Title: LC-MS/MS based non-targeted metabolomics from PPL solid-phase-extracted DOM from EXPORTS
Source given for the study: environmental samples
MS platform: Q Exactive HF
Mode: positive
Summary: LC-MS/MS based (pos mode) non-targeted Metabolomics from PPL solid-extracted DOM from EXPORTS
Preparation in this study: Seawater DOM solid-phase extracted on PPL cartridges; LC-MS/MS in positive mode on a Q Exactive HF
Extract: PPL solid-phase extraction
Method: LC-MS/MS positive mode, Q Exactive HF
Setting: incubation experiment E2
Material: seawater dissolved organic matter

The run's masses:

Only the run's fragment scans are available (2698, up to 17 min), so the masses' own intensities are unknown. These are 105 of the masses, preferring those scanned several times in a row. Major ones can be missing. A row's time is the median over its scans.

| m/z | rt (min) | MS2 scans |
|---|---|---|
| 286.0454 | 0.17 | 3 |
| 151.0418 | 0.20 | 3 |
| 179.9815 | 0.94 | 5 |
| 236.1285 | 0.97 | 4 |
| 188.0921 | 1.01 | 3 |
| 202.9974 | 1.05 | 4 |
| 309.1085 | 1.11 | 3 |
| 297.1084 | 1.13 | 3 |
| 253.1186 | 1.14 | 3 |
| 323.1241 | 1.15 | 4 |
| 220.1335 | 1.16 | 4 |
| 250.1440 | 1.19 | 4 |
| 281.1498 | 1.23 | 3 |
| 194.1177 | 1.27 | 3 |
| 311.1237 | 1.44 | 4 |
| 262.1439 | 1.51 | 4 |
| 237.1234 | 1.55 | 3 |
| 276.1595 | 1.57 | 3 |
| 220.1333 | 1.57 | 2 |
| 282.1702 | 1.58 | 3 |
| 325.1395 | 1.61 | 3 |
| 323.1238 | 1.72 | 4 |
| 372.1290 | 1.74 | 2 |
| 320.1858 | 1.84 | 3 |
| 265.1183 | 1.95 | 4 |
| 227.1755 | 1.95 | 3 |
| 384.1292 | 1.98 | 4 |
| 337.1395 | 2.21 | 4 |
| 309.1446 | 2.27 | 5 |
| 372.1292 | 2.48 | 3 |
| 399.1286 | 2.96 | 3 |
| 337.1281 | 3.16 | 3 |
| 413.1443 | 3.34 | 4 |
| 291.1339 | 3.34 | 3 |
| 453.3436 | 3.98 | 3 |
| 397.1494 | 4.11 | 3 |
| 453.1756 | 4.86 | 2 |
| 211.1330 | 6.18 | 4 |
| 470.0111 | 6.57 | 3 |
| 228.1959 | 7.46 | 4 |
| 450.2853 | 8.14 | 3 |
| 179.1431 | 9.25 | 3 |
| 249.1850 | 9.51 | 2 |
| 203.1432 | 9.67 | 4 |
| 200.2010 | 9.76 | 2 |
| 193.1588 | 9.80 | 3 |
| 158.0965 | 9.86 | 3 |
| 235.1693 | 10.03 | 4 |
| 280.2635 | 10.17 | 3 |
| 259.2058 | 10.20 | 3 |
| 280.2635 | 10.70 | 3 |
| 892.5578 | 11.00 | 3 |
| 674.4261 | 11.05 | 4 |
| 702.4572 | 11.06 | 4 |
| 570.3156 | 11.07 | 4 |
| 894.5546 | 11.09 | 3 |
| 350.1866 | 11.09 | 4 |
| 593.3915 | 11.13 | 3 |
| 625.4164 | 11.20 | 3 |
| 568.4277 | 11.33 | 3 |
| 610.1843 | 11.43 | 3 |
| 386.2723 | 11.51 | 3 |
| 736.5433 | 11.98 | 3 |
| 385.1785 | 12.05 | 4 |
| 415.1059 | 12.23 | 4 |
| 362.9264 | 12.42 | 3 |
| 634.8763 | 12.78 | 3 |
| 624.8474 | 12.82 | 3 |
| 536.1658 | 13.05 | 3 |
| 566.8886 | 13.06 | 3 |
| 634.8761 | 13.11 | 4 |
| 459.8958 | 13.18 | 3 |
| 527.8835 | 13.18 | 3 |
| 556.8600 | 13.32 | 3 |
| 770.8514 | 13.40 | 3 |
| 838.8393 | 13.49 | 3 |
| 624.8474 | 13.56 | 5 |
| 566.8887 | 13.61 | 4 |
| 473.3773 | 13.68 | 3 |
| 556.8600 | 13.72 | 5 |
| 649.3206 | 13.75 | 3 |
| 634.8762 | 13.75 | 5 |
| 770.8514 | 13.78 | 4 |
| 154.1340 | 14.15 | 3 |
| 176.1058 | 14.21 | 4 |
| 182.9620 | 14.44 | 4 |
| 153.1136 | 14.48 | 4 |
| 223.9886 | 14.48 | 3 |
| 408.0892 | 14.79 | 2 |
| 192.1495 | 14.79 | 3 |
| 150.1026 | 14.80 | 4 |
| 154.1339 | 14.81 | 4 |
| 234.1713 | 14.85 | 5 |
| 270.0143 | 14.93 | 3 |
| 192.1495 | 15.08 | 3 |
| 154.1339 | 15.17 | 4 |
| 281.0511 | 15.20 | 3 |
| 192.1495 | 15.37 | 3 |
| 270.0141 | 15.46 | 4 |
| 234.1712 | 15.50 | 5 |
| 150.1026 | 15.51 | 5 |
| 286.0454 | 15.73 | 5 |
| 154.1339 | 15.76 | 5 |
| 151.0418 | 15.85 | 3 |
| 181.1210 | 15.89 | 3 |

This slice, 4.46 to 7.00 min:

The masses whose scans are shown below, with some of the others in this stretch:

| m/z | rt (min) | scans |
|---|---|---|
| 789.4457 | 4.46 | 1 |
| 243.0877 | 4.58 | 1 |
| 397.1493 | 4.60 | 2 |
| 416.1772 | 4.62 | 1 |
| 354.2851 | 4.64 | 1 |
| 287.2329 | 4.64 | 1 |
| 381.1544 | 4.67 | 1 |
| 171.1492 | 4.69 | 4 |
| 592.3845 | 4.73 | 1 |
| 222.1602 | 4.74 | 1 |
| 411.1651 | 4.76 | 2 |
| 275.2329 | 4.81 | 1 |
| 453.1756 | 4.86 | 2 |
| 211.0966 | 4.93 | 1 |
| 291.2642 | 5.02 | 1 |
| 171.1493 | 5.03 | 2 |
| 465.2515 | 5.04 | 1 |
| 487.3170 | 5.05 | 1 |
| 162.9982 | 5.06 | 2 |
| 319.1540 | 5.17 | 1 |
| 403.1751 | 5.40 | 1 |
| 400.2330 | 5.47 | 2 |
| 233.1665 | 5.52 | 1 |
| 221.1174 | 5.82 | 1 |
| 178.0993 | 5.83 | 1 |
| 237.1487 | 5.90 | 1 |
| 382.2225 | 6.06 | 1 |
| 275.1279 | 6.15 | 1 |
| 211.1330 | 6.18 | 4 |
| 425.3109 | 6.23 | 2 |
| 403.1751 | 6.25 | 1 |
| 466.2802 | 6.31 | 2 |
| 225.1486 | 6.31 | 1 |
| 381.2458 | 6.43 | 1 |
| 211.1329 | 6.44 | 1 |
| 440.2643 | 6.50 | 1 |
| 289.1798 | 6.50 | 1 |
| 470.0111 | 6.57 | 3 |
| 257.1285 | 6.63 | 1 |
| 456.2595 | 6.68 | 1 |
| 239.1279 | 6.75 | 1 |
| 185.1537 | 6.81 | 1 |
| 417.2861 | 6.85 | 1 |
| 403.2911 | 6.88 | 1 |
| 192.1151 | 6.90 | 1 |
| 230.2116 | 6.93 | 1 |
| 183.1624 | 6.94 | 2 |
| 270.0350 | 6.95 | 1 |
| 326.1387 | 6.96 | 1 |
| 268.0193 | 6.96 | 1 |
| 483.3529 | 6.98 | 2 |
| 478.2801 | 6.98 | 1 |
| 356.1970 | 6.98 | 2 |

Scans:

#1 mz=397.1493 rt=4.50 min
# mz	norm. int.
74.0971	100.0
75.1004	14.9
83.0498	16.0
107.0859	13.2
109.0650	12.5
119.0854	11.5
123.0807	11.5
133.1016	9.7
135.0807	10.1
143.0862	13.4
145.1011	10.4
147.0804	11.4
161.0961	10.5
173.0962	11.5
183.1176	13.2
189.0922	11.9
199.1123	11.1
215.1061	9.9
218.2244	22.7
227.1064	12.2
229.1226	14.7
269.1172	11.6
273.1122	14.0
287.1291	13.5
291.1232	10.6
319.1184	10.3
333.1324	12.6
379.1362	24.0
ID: Tentative composition C19H25O9+. Confidence 0.63.
Fragment ions:
83.0498 C5H7O+
107.0859 C8H11+
109.0650 C7H9O+
119.0854 C9H11+
123.0807 C8H11O+
133.1016 C10H13+
135.0807 C9H11O+
143.0862 C11H11+
145.1011 C11H13+
147.0804 C10H11O+
161.0961 C11H13O+
173.0962 C12H13O+
183.1176 C14H15+
189.0922 C12H13O2+
199.1123 C14H15O+
227.1064 C15H15O2+
229.1226 C15H17O2+
269.1172 C17H17O3+
273.1122 C16H17O4+
287.1291 C17H19O4+
291.1232 C16H19O5+
319.1184 C17H19O6+ (loss of C2H6O3)

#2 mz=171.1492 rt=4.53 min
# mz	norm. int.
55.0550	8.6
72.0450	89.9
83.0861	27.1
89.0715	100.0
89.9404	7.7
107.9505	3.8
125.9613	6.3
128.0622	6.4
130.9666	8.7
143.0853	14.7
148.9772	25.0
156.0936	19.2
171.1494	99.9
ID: [M+H]+ of C9H18N2O; best candidate, uncertain: 3-Cyclohexyl-1,1-dimethylurea, CN(C)C(=O)NC1CCCCC1. Confidence 0.55.
Fragment ions:
55.0550 C4H7+
72.0450 C3H6NO+ (loss of C6H13N)
83.0861 C6H11+ (loss of C3H8N2O)
89.0715 C3H9N2O+ (loss of C6H10)
171.1494 C9H19N2O+ precursor
Structure candidates for C9H18N2O [M+H]+, most likely first:
3-Cyclohexyl-1,1-dimethylurea, CN(C)C(=O)NC1CCCCC1 (55%)
other (45%)

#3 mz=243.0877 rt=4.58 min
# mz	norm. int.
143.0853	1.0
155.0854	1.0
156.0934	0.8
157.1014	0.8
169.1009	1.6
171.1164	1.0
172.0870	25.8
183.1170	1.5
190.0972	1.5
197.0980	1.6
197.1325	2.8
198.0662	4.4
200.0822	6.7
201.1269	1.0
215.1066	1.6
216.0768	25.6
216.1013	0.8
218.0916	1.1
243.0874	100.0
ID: [M+H]+ of C12H10N4O2; best candidate, uncertain: lumichrome, Cc1cc2nc3[nH]c(=O)[nH]c(=O)c3nc2cc1C. Confidence 0.67. Class: Pteridines and derivatives.
Fragment ions:
172.0870 C10H10N3+ (loss of C2HNO2)
198.0662 C11H8N3O+ (loss of CH3NO)
200.0822 C11H10N3O+ (loss of HNCO)
216.0768 C11H10N3O2+ (loss of HCN)
243.0874 C12H11N4O2+ precursor
Structure candidates for C12H10N4O2 [M+H]+, most likely first:
lumichrome, Cc1cc2nc3[nH]c(=O)[nH]c(=O)c3nc2cc1C (67%)
8,9-dimethyl-1H-pyrimido[5,4-c]cinnoline-2,4-dione, Cc1cc2nnc3c(=O)[nH]c(=O)[nH]c3c2cc1C (7%)
other (26%)

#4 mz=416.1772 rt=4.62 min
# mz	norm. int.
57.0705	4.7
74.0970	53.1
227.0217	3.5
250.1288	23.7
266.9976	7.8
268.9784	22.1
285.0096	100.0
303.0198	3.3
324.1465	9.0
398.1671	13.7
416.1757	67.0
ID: Reads as siloxane background ion. Confidence 0.95.

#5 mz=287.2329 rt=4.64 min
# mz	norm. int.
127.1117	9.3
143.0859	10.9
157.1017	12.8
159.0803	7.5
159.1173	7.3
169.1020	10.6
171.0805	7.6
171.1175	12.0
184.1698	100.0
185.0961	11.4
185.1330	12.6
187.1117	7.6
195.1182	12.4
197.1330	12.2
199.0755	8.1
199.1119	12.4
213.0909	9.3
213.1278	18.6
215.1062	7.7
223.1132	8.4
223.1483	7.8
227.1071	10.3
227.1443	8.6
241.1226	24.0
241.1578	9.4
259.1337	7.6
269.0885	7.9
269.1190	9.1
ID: Likely formula C15H30N2O3 ([M+H]+, ion C15H31N2O3+).

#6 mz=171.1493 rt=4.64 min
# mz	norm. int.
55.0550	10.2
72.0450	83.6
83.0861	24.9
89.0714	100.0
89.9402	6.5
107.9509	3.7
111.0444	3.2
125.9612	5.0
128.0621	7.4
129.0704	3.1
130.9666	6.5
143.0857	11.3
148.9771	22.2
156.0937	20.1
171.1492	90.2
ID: [M+H]+ of C9H18N2O; best candidate, uncertain: 3-Cyclohexyl-1,1-dimethylurea, CN(C)C(=O)NC1CCCCC1. Confidence 0.55.
Fragment ions:
55.0550 C4H7+
72.0450 C3H6NO+ (loss of C6H13N)
83.0861 C6H11+ (loss of C3H8N2O)
89.0714 C3H9N2O+ (loss of C6H10)
171.1492 C9H19N2O+ precursor
Structure candidates for C9H18N2O [M+H]+, most likely first:
3-Cyclohexyl-1,1-dimethylurea, CN(C)C(=O)NC1CCCCC1 (55%)
other (45%)

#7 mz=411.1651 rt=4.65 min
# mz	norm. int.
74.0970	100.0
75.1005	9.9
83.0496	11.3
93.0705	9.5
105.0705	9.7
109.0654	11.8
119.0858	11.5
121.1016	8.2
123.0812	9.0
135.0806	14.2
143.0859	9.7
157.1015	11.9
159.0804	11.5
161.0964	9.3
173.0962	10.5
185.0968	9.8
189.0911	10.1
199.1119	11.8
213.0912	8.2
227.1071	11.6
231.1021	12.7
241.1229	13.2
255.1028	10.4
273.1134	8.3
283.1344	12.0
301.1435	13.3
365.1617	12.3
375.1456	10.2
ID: Tentative composition C20H27O9+. Confidence 0.84.
Fragment ions:
83.0496 C5H7O+
93.0705 C7H9+
105.0705 C8H9+
109.0654 C7H9O+
119.0858 C9H11+
121.1016 C9H13+
123.0812 C8H11O+
135.0806 C9H11O+
143.0859 C11H11+
157.1015 C12H13+
159.0804 C11H11O+
161.0964 C11H13O+
173.0962 C12H13O+
185.0968 C13H13O+
189.0911 C12H13O2+
199.1119 C14H15O+
213.0912 C14H13O2+
227.1071 C15H15O2+
231.1021 C14H15O3+
241.1229 C16H17O2+
273.1134 C16H17O4+
283.1344 C18H19O3+
301.1435 C18H21O4+
365.1617 C19H25O7+ (loss of CH2O2)
375.1456 C20H23O7+ (loss of 2 H2O)

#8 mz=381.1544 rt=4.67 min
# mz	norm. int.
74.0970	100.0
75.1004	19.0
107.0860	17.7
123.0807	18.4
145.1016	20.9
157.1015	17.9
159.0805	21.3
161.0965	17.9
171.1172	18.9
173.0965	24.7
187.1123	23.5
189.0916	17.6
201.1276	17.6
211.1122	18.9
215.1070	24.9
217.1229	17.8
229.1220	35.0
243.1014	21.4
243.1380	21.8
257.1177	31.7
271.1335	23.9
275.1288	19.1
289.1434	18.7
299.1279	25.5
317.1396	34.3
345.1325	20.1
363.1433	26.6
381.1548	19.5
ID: Likely formula C19H24O8 ([M+H]+, ion C19H25O8+). Confidence 0.96.
Fragment ions:
107.0860 C8H11+
123.0807 C8H11O+
145.1016 C11H13+
157.1015 C12H13+
159.0805 C11H11O+
161.0965 C11H13O+
171.1172 C13H15+
173.0965 C12H13O+
187.1123 C13H15O+
189.0916 C12H13O2+
201.1276 C14H17O+
211.1122 C15H15O+
215.1070 C14H15O2+
217.1229 C14H17O2+
243.1014 C15H15O3+
243.1380 C16H19O2+
257.1177 C16H17O3+
271.1335 C17H19O3+
275.1288 C16H19O4+
289.1434 C17H21O4+ (loss of C2H4O4)
299.1279 C18H19O4+
317.1396 C18H21O5+ (loss of CH2O2 + H2O)
381.1548 C19H25O8+ precursor

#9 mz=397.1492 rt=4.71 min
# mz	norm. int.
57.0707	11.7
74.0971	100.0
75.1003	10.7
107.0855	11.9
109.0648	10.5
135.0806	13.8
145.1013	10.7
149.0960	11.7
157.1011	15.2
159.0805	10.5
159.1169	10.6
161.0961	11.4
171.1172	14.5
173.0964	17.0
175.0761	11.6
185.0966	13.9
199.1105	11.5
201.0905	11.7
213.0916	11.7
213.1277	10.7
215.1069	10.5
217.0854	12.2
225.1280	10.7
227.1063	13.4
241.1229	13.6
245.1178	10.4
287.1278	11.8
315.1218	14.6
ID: Likely formula C19H24O9 ([M+H]+, ion C19H25O9+). Confidence 0.93.
Fragment ions:
57.0707 C4H9+
107.0855 C8H11+
109.0648 C7H9O+
135.0806 C9H11O+
145.1013 C11H13+
149.0960 C10H13O+
157.1011 C12H13+
159.0805 C11H11O+
159.1169 C12H15+
161.0961 C11H13O+
171.1172 C13H15+
173.0964 C12H13O+
175.0761 C11H11O2+
185.0966 C13H13O+
213.0916 C14H13O2+
213.1277 C15H17O+
215.1069 C14H15O2+
225.1280 C16H17O+
241.1229 C16H17O2+
245.1178 C15H17O3+
287.1278 C17H19O4+

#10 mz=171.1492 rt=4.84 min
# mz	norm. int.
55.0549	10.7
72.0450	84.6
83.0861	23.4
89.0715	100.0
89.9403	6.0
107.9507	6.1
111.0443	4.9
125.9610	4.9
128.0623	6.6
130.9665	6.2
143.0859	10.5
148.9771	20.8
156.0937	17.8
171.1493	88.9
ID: [M+H]+ of C9H18N2O; best candidate, uncertain: 3-Cyclohexyl-1,1-dimethylurea, CN(C)C(=O)NC1CCCCC1. Confidence 0.55.
Fragment ions:
55.0549 C4H7+
72.0450 C3H6NO+ (loss of C6H13N)
83.0861 C6H11+ (loss of C3H8N2O)
89.0715 C3H9N2O+ (loss of C6H10)
171.1493 C9H19N2O+ precursor
Structure candidates for C9H18N2O [M+H]+, most likely first:
3-Cyclohexyl-1,1-dimethylurea, CN(C)C(=O)NC1CCCCC1 (55%)
other (45%)

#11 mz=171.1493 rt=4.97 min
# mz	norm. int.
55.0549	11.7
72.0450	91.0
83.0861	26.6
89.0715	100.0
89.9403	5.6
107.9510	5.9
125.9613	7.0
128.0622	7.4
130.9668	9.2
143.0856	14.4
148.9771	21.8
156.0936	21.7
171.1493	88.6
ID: [M+H]+ of C9H18N2O; best candidate, uncertain: 3-Cyclohexyl-1,1-dimethylurea, CN(C)C(=O)NC1CCCCC1. Confidence 0.55.
Fragment ions:
55.0549 C4H7+
72.0450 C3H6NO+ (loss of C6H13N)
83.0861 C6H11+ (loss of C3H8N2O)
89.0715 C3H9N2O+ (loss of C6H10)
171.1493 C9H19N2O+ precursor
Structure candidates for C9H18N2O [M+H]+, most likely first:
3-Cyclohexyl-1,1-dimethylurea, CN(C)C(=O)NC1CCCCC1 (55%)
other (45%)

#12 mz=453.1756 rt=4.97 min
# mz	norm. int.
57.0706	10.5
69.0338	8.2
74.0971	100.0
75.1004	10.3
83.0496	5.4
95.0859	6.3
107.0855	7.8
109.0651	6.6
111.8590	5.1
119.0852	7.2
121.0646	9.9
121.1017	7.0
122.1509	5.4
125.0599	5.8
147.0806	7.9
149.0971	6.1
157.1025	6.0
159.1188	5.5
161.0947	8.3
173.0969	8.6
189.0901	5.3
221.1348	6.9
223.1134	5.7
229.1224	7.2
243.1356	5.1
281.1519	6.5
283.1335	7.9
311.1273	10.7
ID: Tentative composition C22H29O10+. A better scan would help confirm this. Much of the strong signal is not assigned to this ion.

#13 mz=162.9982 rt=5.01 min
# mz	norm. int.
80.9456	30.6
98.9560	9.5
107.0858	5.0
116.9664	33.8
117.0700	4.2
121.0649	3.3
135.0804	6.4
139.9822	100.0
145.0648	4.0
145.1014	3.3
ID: Reads as inorganic or metal-containing ion. A better scan would help confirm this. Confidence 0.78.

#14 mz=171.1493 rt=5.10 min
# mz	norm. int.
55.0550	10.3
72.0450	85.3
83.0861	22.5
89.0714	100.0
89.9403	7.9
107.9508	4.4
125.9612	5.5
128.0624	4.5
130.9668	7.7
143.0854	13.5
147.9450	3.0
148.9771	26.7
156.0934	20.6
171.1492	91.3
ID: [M+H]+ of C9H18N2O; best candidate, uncertain: 3-Cyclohexyl-1,1-dimethylurea, CN(C)C(=O)NC1CCCCC1. Confidence 0.55.
Fragment ions:
55.0550 C4H7+
72.0450 C3H6NO+ (loss of C6H13N)
83.0861 C6H11+ (loss of C3H8N2O)
89.0714 C3H9N2O+ (loss of C6H10)
171.1492 C9H19N2O+ precursor
Structure candidates for C9H18N2O [M+H]+, most likely first:
3-Cyclohexyl-1,1-dimethylurea, CN(C)C(=O)NC1CCCCC1 (55%)
other (45%)

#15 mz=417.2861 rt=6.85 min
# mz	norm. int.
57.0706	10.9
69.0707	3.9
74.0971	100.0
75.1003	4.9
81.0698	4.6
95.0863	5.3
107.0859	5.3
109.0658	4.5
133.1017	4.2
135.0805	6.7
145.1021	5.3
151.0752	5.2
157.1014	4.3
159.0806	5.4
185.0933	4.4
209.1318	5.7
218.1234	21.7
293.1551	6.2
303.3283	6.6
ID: Small ions: 159.0806 C11H11O+, 145.1021 C11H13+, 135.0805 C9H11O+, 107.0859 C8H11+, 95.0863 C7H11+, 74.0971 C4H12N+. Candidate ion formulas, none certain: C23H37N4O3+, score 0.26.

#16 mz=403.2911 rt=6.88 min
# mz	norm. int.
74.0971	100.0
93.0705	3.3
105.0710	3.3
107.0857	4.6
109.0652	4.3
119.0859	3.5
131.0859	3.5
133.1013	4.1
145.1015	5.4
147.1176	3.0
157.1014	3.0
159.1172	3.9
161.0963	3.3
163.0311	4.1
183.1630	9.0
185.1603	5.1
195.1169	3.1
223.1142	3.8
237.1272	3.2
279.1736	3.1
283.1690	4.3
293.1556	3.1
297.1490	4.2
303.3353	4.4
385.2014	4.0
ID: Small ions: 145.1015 C11H13+, 74.0971 C4H12N+.

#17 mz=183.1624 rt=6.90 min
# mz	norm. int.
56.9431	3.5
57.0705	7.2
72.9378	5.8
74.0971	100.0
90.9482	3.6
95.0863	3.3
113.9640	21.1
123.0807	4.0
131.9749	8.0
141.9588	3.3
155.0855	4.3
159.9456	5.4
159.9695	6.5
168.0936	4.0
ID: Small ions: 74.0971 C4H12N+.

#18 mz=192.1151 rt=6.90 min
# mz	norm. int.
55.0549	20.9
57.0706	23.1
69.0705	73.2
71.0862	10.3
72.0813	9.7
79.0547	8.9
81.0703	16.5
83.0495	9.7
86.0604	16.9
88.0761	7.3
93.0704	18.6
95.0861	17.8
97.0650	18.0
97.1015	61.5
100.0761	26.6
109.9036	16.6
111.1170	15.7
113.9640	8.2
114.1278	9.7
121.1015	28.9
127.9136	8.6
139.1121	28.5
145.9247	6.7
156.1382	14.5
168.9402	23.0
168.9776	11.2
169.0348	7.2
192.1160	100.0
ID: Losses from the precursor: HCl to 156.1382. Small ions: 139.1121 C9H15O+, 121.1015 C9H13+, 114.1278 C7H16N+, 111.1170 C8H15+, 100.0761 C5H10NO+, 97.1015 C7H13+, 97.0650 C6H9O+, 95.0861 C7H11+, 93.0704 C7H9+, 88.0761 C4H10NO+, 86.0604 C4H8NO+, 83.0495 C5H7O+, 81.0703 C6H9+, 79.0547 C6H7+, 72.0813 C4H10N+, 71.0862 C5H11+, 69.0705 C5H9+.

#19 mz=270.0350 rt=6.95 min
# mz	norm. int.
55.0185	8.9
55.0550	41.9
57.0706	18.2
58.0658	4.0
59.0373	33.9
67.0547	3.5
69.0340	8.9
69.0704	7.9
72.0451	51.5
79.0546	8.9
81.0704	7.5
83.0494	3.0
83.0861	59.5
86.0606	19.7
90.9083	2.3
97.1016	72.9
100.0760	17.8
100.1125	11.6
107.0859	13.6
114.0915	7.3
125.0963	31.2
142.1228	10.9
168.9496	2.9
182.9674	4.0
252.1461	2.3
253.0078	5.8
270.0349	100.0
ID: Candidate ion formulas, none certain: C12H13ClNO2S+, score 0.80. Top candidate: [M+H]+ of C12H12ClNO2S. Assuming C12H13ClNO2S+: fragment formulas: 182.9674 C8H4ClOS+, 107.0859 C8H11+, 100.0760 C5H10NO+, 86.0606 C4H8NO+, 83.0861 C6H11+, 83.0494 C5H7O+, 81.0704 C6H9+, 79.0546 C6H7+, 72.0451 C3H6NO+, 69.0704 C5H9+, 69.0340 C4H5O+, 67.0547 C5H7+, 58.0658 C3H8N+, 57.0706 C4H9+, 55.0550 C4H7+, 55.0185 C3H3O+.

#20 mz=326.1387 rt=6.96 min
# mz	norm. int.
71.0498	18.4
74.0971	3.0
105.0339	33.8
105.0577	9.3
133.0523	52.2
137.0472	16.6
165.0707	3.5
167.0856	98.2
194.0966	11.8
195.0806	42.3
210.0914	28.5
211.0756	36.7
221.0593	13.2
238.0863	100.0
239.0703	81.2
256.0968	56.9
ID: Likely formula C19H19NO4 ([M+H]+, ion C19H20NO4+). Confidence 0.85.
Fragment ions:
71.0498 C4H7O+
105.0339 C7H5O+
133.0523 C8H7NO+•
137.0472 C7H7NO2+•
167.0856 C13H11+
194.0966 C14H12N+
195.0806 C14H11O+
210.0914 C14H12NO+
211.0756 C14H11O2+
238.0863 C15H12NO2+ (loss of C4H8O2)
239.0703 C15H11O3+ (loss of C4H9NO)
256.0968 C15H14NO3+ (loss of C4H6O)

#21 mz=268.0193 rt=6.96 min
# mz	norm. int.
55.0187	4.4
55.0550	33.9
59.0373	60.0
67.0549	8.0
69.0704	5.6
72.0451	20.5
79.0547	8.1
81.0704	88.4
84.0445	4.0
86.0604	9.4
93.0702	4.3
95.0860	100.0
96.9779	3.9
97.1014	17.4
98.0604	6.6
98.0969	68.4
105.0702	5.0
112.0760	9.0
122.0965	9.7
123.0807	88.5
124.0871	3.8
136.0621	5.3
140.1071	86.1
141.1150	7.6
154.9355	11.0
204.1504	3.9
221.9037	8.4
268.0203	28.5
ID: Candidate ion formulas, none certain: C12H11ClNO2S+, score 0.77. Top candidate: [M+H]+ of C12H10ClNO2S. Assuming C12H11ClNO2S+: fragments: 105.0702 C8H9+, 98.0604 C5H8NO+, 93.0702 C7H9+, 86.0604 C4H8NO+, 81.0704 C6H9+, 79.0547 C6H7+, 72.0451 C3H6NO+, 67.0549 C5H7+, 55.0550 C4H7+, 55.0187 C3H3O+.

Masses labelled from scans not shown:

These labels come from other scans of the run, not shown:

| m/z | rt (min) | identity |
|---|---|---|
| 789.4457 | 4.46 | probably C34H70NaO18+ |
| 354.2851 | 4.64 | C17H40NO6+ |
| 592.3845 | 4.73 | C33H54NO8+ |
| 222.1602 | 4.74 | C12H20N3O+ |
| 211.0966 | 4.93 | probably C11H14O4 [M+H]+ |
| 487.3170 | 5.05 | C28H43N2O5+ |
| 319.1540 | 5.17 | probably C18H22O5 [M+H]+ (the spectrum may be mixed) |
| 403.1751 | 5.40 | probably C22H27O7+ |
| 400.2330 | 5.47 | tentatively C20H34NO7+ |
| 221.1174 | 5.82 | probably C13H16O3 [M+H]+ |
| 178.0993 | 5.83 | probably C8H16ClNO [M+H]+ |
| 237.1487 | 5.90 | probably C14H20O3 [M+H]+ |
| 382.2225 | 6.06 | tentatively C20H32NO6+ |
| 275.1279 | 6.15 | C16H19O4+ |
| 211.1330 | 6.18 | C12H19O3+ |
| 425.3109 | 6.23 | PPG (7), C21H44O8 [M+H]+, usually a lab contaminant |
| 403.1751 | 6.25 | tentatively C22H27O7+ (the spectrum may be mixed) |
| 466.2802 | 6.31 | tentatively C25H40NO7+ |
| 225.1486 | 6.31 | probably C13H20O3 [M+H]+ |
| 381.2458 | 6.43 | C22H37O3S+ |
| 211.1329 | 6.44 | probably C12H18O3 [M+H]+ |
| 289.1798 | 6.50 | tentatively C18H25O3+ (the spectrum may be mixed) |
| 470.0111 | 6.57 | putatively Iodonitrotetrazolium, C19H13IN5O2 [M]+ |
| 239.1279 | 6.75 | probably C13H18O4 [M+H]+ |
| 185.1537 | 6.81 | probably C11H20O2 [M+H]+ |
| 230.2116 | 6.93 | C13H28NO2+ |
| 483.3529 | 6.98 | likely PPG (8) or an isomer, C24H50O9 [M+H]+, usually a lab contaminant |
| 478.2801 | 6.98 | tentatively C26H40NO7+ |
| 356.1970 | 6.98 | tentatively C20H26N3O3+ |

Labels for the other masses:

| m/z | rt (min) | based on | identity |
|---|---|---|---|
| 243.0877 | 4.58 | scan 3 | tentatively lumichrome, C12H10N4O2 [M+H]+ |
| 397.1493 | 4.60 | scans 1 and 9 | probably C19H24O9 [M+H]+ |
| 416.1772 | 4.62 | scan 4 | probably a siloxane background ion |
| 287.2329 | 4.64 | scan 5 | probably C15H30N2O3 [M+H]+ |
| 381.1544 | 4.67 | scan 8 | probably C19H24O8 [M+H]+ |
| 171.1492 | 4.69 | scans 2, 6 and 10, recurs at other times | tentatively 3-Cyclohexyl-1,1-dimethylurea, C9H18N2O [M+H]+ (perhaps background, or a peak's tail) |
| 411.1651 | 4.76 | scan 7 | tentatively C20H27O9+ |
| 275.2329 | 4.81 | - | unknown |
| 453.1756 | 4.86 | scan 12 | tentatively C22H29O10+ (the spectrum may be mixed) |
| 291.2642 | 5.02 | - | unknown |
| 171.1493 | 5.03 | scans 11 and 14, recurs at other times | tentatively 3-Cyclohexyl-1,1-dimethylurea, C9H18N2O [M+H]+ (perhaps background, or a peak's tail) |
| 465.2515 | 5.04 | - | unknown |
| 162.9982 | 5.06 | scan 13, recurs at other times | probably an inorganic or metal-containing ion (perhaps background, or a peak's tail) |
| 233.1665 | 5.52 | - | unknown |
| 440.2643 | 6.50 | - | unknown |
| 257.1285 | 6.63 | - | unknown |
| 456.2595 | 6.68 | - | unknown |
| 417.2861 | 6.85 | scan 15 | unknown |
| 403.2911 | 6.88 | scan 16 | unknown |
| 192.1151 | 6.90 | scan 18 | unknown |
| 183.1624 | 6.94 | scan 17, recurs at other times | unknown (perhaps background, or a peak's tail) |
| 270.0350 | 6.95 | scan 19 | unknown |
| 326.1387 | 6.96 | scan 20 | probably C19H19NO4 [M+H]+ |
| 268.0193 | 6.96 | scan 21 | unknown |